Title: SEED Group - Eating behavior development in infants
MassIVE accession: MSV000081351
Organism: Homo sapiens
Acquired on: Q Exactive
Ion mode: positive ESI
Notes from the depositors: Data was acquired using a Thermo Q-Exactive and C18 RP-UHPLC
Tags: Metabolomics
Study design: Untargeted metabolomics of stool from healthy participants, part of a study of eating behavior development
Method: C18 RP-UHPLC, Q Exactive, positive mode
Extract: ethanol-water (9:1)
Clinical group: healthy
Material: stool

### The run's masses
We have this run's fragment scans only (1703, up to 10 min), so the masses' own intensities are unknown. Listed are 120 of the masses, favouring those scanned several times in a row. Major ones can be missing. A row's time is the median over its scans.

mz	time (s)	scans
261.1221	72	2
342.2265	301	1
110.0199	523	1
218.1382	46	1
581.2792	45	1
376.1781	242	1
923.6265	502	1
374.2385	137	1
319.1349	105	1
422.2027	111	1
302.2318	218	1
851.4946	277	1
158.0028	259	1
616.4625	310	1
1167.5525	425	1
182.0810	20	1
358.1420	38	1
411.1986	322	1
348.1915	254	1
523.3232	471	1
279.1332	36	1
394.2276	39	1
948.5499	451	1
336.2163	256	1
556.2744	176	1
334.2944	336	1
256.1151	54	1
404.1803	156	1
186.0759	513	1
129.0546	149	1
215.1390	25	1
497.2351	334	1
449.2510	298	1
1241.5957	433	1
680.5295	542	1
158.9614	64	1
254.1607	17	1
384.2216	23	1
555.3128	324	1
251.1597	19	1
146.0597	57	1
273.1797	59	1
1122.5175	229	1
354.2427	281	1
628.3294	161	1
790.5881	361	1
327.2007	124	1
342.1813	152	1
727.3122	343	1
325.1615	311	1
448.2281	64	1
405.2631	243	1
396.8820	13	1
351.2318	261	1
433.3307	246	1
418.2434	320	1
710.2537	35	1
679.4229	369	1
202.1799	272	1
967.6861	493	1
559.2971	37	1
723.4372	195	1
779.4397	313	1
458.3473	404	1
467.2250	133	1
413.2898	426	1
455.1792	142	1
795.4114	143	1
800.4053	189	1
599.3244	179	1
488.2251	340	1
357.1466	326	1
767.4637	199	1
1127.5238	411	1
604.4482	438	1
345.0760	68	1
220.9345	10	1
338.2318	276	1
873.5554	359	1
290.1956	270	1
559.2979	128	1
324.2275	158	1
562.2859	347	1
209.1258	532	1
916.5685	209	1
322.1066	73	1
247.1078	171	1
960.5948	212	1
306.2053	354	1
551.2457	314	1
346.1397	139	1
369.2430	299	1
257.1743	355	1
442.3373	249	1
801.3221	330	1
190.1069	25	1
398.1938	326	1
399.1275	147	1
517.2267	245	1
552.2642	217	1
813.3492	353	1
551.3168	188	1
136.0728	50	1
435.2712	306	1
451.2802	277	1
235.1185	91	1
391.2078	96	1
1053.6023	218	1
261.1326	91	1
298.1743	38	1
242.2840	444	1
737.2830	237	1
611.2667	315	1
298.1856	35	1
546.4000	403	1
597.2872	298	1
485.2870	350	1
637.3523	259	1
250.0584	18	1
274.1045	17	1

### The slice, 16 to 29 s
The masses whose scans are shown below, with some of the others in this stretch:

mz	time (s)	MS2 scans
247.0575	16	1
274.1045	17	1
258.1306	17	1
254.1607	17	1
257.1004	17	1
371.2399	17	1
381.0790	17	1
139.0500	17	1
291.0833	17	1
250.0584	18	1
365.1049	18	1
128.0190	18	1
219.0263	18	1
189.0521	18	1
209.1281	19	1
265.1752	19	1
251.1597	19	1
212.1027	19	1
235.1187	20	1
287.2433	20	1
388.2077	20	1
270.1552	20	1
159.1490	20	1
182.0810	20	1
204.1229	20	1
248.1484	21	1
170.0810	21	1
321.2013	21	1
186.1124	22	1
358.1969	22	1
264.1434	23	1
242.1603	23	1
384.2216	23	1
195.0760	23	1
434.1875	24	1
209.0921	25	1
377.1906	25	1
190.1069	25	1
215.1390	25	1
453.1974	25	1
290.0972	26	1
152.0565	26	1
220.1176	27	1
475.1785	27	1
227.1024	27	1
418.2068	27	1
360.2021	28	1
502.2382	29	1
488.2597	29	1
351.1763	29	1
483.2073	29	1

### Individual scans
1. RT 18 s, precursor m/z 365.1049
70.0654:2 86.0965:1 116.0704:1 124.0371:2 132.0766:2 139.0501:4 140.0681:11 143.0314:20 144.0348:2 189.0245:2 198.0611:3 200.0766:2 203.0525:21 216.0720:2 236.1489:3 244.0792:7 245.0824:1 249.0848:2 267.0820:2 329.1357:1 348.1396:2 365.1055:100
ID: Ion formula probably C12H22NaO11+. A better scan would help confirm this. Estimated probability 0.84.
Annotated peaks: 365.1055 C12H22NaO11+ precursor; 203.0525 C6H12NaO6+; 143.0314 C4H8NaO4+

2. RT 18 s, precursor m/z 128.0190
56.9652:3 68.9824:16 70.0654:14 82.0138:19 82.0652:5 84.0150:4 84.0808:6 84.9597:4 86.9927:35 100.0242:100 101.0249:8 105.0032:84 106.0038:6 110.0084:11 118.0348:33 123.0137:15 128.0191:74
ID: Likely magnesium adduct ion: MgC3H6NO3+. Estimated probability 0.73.

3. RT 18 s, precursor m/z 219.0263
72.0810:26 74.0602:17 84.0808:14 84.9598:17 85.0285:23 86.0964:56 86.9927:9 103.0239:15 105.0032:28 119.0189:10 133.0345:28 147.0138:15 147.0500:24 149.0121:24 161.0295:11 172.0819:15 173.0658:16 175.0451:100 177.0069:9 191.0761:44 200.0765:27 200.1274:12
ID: Small ions: 85.0285 C4H5O2+, 74.0602 C3H8NO+.

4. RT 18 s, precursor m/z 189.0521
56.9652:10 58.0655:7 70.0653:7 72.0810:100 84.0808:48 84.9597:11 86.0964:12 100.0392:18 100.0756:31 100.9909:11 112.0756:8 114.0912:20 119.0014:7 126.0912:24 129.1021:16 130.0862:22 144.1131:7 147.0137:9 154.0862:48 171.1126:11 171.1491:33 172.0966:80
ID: Small ions: 112.0756 C6H10NO+, 100.0756 C5H10NO+, 100.0392 C4H6NO2+, 84.0808 C5H10N+, 72.0810 C4H10N+, 70.0653 C4H8N+, 58.0655 C3H8N+.

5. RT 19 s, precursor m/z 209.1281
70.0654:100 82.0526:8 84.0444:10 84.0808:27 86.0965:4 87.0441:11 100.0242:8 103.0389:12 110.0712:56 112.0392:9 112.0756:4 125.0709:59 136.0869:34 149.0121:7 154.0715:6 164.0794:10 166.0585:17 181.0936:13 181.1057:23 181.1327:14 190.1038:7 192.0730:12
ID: Losses from the precursor: CO to 181.1327. Small ions: 136.0869 C7H10N3+, 125.0709 C6H9N2O+, 112.0392 C5H6NO2+, 87.0441 C4H7O2+, 84.0808 C5H10N+, 84.0444 C4H6NO+, 70.0654 C4H8N+.

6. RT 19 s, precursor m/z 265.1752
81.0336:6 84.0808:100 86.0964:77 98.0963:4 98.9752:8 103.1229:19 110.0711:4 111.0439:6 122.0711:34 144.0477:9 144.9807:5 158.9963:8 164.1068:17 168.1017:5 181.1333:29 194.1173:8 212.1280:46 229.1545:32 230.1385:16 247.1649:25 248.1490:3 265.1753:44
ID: Ion C11H25N2O5+, likely [M+H]+ of C11H24N2O5; structure open. Estimated probability 0.98. Class: Organooxygen compounds.
Possible structures for C11H24N2O5 [M+H]+ (probability): NCCCCCNCC(=O)C(O)C(O)C(O)CO (in silico) 13%; NCCCCCNC(C=O)C(O)C(O)C(O)CO (in silico) 3%; something else 84%
Annotated peaks: 265.1753 C11H25N2O5+ precursor; 247.1649 C11H23N2O4+ loss of H2O; 230.1385 C11H20NO4+ loss of H2O + NH3; 229.1545 C11H21N2O3+ loss of 2 H2O; 212.1280 C11H18NO3+ loss of 2 H2O + NH3; 194.1173 C11H16NO2+; 181.1333 C10H17N2O+; 168.1017 C9H14NO2+; 164.1068 C10H14NO+; 111.0439 C6H7O2+; 103.1229 C5H15N2+; 98.0963 C6H12N+; 86.0964 C5H12N+; 84.0808 C5H10N+; 81.0336 C5H5O+

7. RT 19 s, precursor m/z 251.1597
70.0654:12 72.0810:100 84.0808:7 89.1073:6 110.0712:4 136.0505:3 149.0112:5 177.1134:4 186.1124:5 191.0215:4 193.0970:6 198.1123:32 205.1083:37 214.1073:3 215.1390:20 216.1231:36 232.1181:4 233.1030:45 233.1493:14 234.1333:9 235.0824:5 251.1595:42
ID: Ion C10H23N2O5+, likely [M+H]+ of C10H22N2O5; structure open. Estimated probability 0.94. Class: Organooxygen compounds.
Possible structures for C10H22N2O5 [M+H]+ (probability): NCCCCNCC(=O)C(O)C(O)C(O)CO (in silico) 5%; NCCCCNC1C(O)OC(CO)C(O)C1O (in silico) 4%; NCCCCNCC1(O)OC(CO)C(O)C1O (in silico) 4%; NCCCCNC(C=O)C(O)C(O)C(O)CO (in silico) 3%; something else 84%
Annotated peaks: 251.1595 C10H23N2O5+ precursor; 234.1333 C10H20NO5+ loss of NH3; 233.1493 C10H21N2O4+ loss of H2O; 216.1231 C10H18NO4+ loss of H2O + NH3; 215.1390 C10H19N2O3+ loss of 2 H2O; 198.1123 C10H16NO3+ loss of 2 H2O + NH3; 186.1124 C9H16NO3+; 89.1073 C4H13N2+; 84.0808 C5H10N+; 72.0810 C4H10N+; 70.0654 C4H8N+

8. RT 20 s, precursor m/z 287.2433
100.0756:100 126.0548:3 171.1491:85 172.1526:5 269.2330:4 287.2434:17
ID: Likely N1,N12-Diacetylspermine, CC(=O)NCCCNCCCCNCCCNC(C)=O (C14H30N4O2, [M+H]+). Estimated probability 0.73. Class: Carboximidic acids and derivatives.
Possible structures for C14H30N4O2 [M+H]+ (probability): N1,N12-Diacetylspermine, CC(=O)NCCCNCCCCNCCCNC(C)=O 73%; something else 27%
Annotated peaks: 287.2434 C14H31N4O2+ precursor; 171.1491 C9H19N2O+; 100.0756 C5H10NO+

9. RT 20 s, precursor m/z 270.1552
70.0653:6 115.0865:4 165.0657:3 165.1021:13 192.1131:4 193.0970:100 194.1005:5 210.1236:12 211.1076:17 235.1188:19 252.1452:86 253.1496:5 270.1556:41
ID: Ion C11H20N5O3+, likely [M+H]+ of C11H19N5O3; structure open. Estimated probability 0.92.
Possible structures for C11H19N5O3 [M+H]+ (probability): N=C(N)NCCCC1NC(=O)C2(O)CCCN2C1=O (in silico) 16%; N=C(N)NCCCC1(O)NC(=O)C2CCCN2C1=O (in silico) 3%; something else 81%
Annotated peaks: 270.1556 C11H20N5O3+ precursor; 252.1452 C11H18N5O2+ loss of H2O; 235.1188 C11H15N4O2+ loss of H2O + NH3; 211.1076 C10H15N2O3+ loss of CH5N3; 210.1236 C10H16N3O2+ loss of CH4N2O; 193.0970 C10H13N2O2+ loss of CH7N3O; 165.1021 C9H13N2O+; 115.0865 C5H11N2O+; 70.0653 C4H8N+

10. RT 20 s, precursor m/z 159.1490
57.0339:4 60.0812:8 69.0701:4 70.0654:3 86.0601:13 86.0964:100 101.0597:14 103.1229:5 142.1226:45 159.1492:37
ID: Level 2: C3:0 Cadaverine | C8H18N2O | [M+H]+ | CCC(=O)NCCCCCN A positional isomer or stereoisomer could give the same spectrum.
Annotated peaks: 159.1492 C8H19N2O+ precursor; 142.1226 C8H16NO+ loss of NH3; 103.1229 C5H15N2+ loss of C3H4O; 86.0964 C5H12N+ loss of C3H7NO; 86.0601 C4H8NO+ loss of C4H11N; 70.0654 C4H8N+ loss of C4H11NO; 69.0701 C5H9+ loss of C3H10N2O; 60.0812 C3H10N+ loss of C5H9NO; 57.0339 C3H5O+

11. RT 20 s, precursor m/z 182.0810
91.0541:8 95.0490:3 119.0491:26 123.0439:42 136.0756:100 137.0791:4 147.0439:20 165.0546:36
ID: [M+H]+, C9H11NO3, NC(Cc1ccc(O)cc1)C(=O)O, Tyrosine [level 2] A positional isomer or stereoisomer could give the same spectrum. (Organic acids and derivatives / Carboxylic acids and derivatives).
Annotated peaks: 165.0546 C9H9O3+ loss of NH3; 147.0439 C9H7O2+ loss of H2O + NH3; 136.0756 C8H10NO+ loss of CH2O2; 123.0439 C7H7O2+ loss of C2H5NO; 119.0491 C8H7O+ loss of CH5NO2; 95.0490 C6H7O+ loss of C3H5NO2; 91.0541 C7H7+ loss of C2H5NO3

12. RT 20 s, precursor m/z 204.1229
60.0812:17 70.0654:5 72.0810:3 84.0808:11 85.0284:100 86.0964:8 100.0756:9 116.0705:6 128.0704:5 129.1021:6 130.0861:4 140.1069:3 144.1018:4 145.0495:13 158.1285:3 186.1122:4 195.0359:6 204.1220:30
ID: Ion formula C9H18NO4+; adduct and structure open. Estimated probability 1.00.
Annotated peaks: 204.1220 C9H18NO4+ precursor; 186.1122 C9H16NO3+ loss of H2O; 145.0495 C6H9O4+ loss of C3H9N; 128.0704 C6H10NO2+ loss of C3H8O2; 116.0705 C5H10NO2+ loss of C4H8O2; 100.0756 C5H10NO+; 86.0964 C5H12N+; 85.0284 C4H5O2+; 84.0808 C5H10N+; 70.0654 C4H8N+; 60.0812 C3H10N+

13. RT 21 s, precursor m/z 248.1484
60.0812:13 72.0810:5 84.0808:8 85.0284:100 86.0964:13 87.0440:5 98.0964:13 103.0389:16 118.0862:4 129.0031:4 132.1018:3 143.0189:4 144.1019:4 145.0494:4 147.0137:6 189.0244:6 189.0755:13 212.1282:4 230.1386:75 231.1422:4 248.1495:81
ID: Elutes with scan 6, and together they fit one molecule, C11H24N2O5, as [M+H]+ there and [M+H-NH3]+ here. Without that clue: Level 3: CAR 4:0;O | C11H21NO5 | [M+H]+. The places of the oxygens and of any double bond are not determined.
Annotated peaks: 248.1495 C11H22NO5+ precursor; 230.1386 C11H20NO4+ loss of H2O; 189.0755 C8H13O5+ loss of C3H9N; 145.0494 C6H9O4+; 103.0389 C4H7O3+; 98.0964 C6H12N+; 87.0440 C4H7O2+; 86.0964 C5H12N+; 85.0284 C4H5O2+; 84.0808 C5H10N+; 72.0810 C4H10N+; 60.0812 C3H10N+

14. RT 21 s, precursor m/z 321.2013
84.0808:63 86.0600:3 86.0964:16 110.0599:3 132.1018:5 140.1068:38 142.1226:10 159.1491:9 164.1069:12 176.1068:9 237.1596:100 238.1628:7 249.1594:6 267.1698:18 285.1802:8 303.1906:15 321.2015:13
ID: Ion C14H29N2O6+, likely [M+H]+ of C14H28N2O6; structure open. Estimated probability 0.97.
Possible structures for C14H28N2O6 [M+H]+ (probability): CCC(=O)NCCCCCNCC(=O)C(O)C(O)C(O)CO (in silico) 20%; something else 80%
Annotated peaks: 321.2015 C14H29N2O6+ precursor; 303.1906 C14H27N2O5+ loss of H2O; 285.1802 C14H25N2O4+ loss of 2 H2O; 267.1698 C14H23N2O3+ loss of 3 H2O; 249.1594 C14H21N2O2+; 237.1596 C13H21N2O2+; 176.1068 C11H14NO+; 164.1069 C10H14NO+; 159.1491 C8H19N2O+; 142.1226 C8H16NO+; 140.1068 C8H14NO+; 132.1018 C6H14NO2+; 86.0964 C5H12N+; 84.0808 C5H10N+

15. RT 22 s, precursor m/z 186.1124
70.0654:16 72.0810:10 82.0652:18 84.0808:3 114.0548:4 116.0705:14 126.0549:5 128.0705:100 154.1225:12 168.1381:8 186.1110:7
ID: Ion C9H16NO3+, likely [M+H]+ of C9H15NO3; structure open. Estimated probability 0.90. Class: Carboxylic acids and derivatives.
Annotated peaks: 186.1110 C9H16NO3+ precursor; 128.0705 C6H10NO2+ loss of C3H6O; 126.0549 C6H8NO2+ loss of C3H8O; 116.0705 C5H10NO2+ loss of C4H6O; 114.0548 C5H8NO2+ loss of C4H8O; 82.0652 C5H8N+; 72.0810 C4H10N+; 70.0654 C4H8N+

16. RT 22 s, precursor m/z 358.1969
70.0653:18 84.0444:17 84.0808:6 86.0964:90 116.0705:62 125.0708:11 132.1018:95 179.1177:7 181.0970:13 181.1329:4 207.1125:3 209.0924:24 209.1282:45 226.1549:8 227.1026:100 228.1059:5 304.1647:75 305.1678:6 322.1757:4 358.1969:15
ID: Ion C16H28N3O6+, likely [M+H]+ of C16H27N3O6; structure open. Estimated probability 0.95. Class: Carboxylic acids and derivatives.
Annotated peaks: 358.1969 C16H28N3O6+ precursor; 322.1757 C16H24N3O4+ loss of 2 H2O; 304.1647 C16H22N3O3+ loss of 3 H2O; 227.1026 C10H15N2O4+; 226.1549 C11H20N3O2+; 209.1282 C11H17N2O2+; 209.0924 C10H13N2O3+; 181.0970 C9H13N2O2+; 179.1177 C10H15N2O+; 132.1018 C6H14NO2+; 125.0708 C6H9N2O+; 116.0705 C5H10NO2+; 86.0964 C5H12N+; 84.0808 C5H10N+; 84.0444 C4H6NO+; 70.0653 C4H8N+

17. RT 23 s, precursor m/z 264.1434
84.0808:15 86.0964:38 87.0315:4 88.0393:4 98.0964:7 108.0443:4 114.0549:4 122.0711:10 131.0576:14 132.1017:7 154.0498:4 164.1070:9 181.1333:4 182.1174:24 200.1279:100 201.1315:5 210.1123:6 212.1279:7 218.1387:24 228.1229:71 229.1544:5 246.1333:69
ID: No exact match. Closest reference: a known compound, CC(C)CC(NC(C=O)C(O)C(O)C(O)CO)C(=O)O ([M+H]+ 294.1547), shifted by -30.0106 (-CH2O). (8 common, 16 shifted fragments) That gives C11H21NO6 ([M+H]+). The formula is firmer than the structure.
Annotated peaks: 246.1333 C11H20NO5+ loss of H2O; 228.1229 C11H18NO4+ loss of 2 H2O; 218.1387 C10H20NO4+ loss of CH2O2; 210.1123 C11H16NO3+ loss of 3 H2O; 200.1279 C10H18NO3+ loss of CH2O2 + H2O; 182.1174 C10H16NO2+; 164.1070 C10H14NO+; 132.1017 C6H14NO2+; 114.0549 C5H8NO2+; 98.0964 C6H12N+; 88.0393 C3H6NO2+; 86.0964 C5H12N+

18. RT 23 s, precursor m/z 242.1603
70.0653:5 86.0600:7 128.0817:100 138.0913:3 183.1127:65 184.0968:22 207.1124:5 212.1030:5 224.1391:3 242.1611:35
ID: Ion C10H20N5O2+, likely [M+H]+ of C10H19N5O2; structure open. Estimated probability 0.94. Class: Carboxylic acids and derivatives.
Possible structures for C10H19N5O2 [M+H]+ (probability): NC(=O)C1CCCN1C(=O)CCCN=C(N)N (in silico) 15%; NC(N)=NCCCC(=O)NC(=O)C1CCCN1 (in silico) 4%; NC(N)=NCCCC(=O)NC1CCCNC1=O (in silico) 3%; something else 78%
Annotated peaks: 242.1611 C10H20N5O2+ precursor; 183.1127 C9H15N2O2+ loss of CH5N3; 128.0817 C5H10N3O+; 86.0600 C4H8NO+; 70.0653 C4H8N+

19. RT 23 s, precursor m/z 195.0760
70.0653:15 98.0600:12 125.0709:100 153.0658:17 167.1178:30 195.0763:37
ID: Ion formula C9H11N2O3+; adduct and structure open. Estimated probability 1.00.
Annotated peaks: 195.0763 C9H11N2O3+ precursor; 153.0658 C7H9N2O2+ loss of C2H2O; 125.0709 C6H9N2O+ loss of C3H2O2; 98.0600 C5H8NO+ loss of C4H3NO2; 70.0653 C4H8N+

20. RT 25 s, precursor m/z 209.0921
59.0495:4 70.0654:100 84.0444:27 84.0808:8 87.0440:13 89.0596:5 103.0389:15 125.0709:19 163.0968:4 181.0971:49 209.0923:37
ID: Ion formula C10H13N2O3+; adduct and structure open. Estimated probability 1.00. Class: Carboxylic acids and derivatives.
Possible structures (probability): 1,7-diazatricyclo[7.3.0.03,7]dodecane-2,6,8-trione, O=C1C2CCC(=O)N2C(=O)C2CCCN12 as [M+H]+ 21%; Cyclo(Pro-Glu), O=C(O)CCC1NC(=O)C2CCCN2C1=O as [M+H-H2O]+ 10%; PyroGlu-Pro, O=C1CCC(C(=O)N2CCCC2C(=O)O)N1 as [M+H-H2O]+ 6%; something else 63%
Annotated peaks: 209.0923 C10H13N2O3+ precursor; 181.0971 C9H13N2O2+ loss of CO; 125.0709 C6H9N2O+ loss of C4H4O2; 103.0389 C4H7O3+; 89.0596 C4H9O2+; 87.0440 C4H7O2+; 84.0808 C5H10N+; 84.0444 C4H6NO+; 70.0654 C4H8N+

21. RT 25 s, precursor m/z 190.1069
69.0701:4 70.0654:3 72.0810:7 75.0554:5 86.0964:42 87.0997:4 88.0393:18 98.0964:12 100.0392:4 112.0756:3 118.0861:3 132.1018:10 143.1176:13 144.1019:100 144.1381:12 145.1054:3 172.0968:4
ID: Ion formula C8H16NO4+; adduct and structure open. Estimated probability 1.00.
Annotated peaks: 172.0968 C8H14NO3+ loss of H2O; 144.1019 C7H14NO2+ loss of CH2O2; 132.1018 C6H14NO2+ loss of C2H2O2; 98.0964 C6H12N+ loss of C2H4O4; 88.0393 C3H6NO2+; 86.0964 C5H12N+; 72.0810 C4H10N+

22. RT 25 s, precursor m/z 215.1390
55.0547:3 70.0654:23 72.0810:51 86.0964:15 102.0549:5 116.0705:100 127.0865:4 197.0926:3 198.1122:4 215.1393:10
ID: [M+H]+, C10H18N2O3, CC(C)C(N)C(=O)N1CCCC1C(=O)O, Valylproline [level 2] No standard was run, so an isomer is possible. Belongs to Carboxylic acids and derivatives.
Annotated peaks: 215.1393 C10H19N2O3+ precursor; 127.0865 C6H11N2O+ loss of C4H8O2; 116.0705 C5H10NO2+ loss of C5H9NO; 86.0964 C5H12N+; 72.0810 C4H10N+ valine immonium; 70.0654 C4H8N+ pyrrolinium (proline/pyrrolidine immonium); 55.0547 C4H7+

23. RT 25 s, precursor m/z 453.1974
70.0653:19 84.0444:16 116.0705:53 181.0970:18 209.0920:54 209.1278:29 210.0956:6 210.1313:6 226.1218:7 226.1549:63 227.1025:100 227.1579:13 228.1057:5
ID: Ion formula C20H29N4O8+; adduct and structure open. Estimated probability 0.93.
Annotated peaks: 227.1025 C10H15N2O4+; 226.1549 C11H20N3O2+; 226.1218 C15H16NO+; 209.1278 C11H17N2O2+; 209.0920 C10H13N2O3+; 181.0970 C9H13N2O2+; 116.0705 C5H10NO2+; 84.0444 C4H6NO+; 70.0653 C4H8N+

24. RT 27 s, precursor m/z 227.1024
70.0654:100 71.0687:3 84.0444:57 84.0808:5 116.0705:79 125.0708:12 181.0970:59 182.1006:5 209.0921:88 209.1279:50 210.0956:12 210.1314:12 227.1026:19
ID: PyroGlu-Pro, C10H14N2O4, [M+H]+, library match (level 2). SMILES O=C1CCC(C(=O)N2CCCC2C(=O)O)N1 Regioisomers cannot be ruled out by MS2. Class: Organic acids and derivatives > Carboxylic acids and derivatives.
Annotated peaks: 227.1026 C10H15N2O4+ precursor; 209.0921 C10H13N2O3+ loss of H2O; 181.0970 C9H13N2O2+ loss of CH2O2; 125.0708 C6H9N2O+; 116.0705 C5H10NO2+; 84.0808 C5H10N+; 84.0444 C4H6NO+; 70.0654 C4H8N+ pyrrolinium (proline/pyrrolidine immonium)

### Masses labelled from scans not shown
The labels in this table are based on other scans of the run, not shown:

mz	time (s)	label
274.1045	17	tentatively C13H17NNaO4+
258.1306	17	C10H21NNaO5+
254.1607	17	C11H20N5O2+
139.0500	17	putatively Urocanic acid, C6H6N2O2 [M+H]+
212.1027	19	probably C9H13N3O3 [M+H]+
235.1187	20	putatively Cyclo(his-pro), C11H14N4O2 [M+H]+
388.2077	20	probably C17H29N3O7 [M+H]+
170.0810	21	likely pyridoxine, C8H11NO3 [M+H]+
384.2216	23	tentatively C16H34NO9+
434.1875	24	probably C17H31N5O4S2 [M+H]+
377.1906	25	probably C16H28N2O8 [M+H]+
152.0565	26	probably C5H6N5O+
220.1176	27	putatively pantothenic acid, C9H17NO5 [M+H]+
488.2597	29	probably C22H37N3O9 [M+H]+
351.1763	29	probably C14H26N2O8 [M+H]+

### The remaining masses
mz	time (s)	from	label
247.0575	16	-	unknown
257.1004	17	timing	probably [M+Na]+ of the molecule that gives 235.1187 (putatively Cyclo(his-pro))
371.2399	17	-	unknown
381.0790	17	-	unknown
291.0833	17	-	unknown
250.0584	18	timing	probably [M+K]+ of the molecule that gives 212.1027 (C9H13N3O3)
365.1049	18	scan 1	tentatively C12H22NaO11+
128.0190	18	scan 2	probably a magnesium adduct ion
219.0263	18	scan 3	unknown
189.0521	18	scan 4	unknown
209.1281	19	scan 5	unknown
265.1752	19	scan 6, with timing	probably [M+NH4]+ of the molecule that gives 248.1484 (CAR 4:0;O)
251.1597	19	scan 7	probably C10H22N2O5 [M+H]+
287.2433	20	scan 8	likely N1,N12-Diacetylspermine, C14H30N4O2 [M+H]+
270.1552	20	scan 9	probably C11H19N5O3 [M+H]+
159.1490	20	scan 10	putatively C3:0 Cadaverine, C8H18N2O [M+H]+
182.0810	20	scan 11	putatively Tyrosine, C9H11NO3 [M+H]+
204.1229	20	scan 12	C9H18NO4+
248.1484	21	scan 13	CAR 4:0;O, C11H21NO5 [M+H]+
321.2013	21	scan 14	probably C14H28N2O6 [M+H]+
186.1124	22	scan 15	probably C9H15NO3 [M+H]+
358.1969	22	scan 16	probably C16H27N3O6 [M+H]+
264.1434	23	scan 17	probably C11H21NO6 [M+H]+
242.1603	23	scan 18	probably C10H19N5O2 [M+H]+
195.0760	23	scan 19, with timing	probably [M+H-NH3]+ of the molecule that gives 212.1027 (C9H13N3O3)
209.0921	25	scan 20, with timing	probably [M+H-H2O]+ of the molecule that gives 227.1024 (putatively PyroGlu-Pro)
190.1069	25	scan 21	C8H16NO4+
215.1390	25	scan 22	putatively Valylproline, C10H18N2O3 [M+H]+
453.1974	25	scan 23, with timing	probably [2M+H]+ of the molecule that gives 227.1024 (putatively PyroGlu-Pro)
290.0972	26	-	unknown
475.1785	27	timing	probably [2M+Na]+ of the molecule that gives 227.1024 (putatively PyroGlu-Pro)
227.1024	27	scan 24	putatively PyroGlu-Pro, C10H14N2O4 [M+H]+
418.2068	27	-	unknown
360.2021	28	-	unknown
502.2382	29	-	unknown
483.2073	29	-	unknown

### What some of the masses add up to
- At 19 s, 3 masses probably come from one molecule, C9H13N3O3: 212.1027 [M+H]+, 250.0584 [M+K]+ and 195.0760 [M+H-NH3]+.
- At 20 s, 2 masses probably come from one molecule, putatively Cyclo(his-pro) (C11H14N4O2): 235.1187 [M+H]+ and 257.1004 [M+Na]+.
- At 21 s, 2 masses probably come from one molecule, CAR 4:0;O (C11H21NO5): 248.1484 [M+H]+ and 265.1752 [M+NH4]+.
- At 27 s, 4 masses probably come from one molecule, putatively PyroGlu-Pro (C10H14N2O4): 227.1024 [M+H]+, 209.0921 [M+H-H2O]+, 453.1974 [2M+H]+ and 475.1785 [2M+Na]+.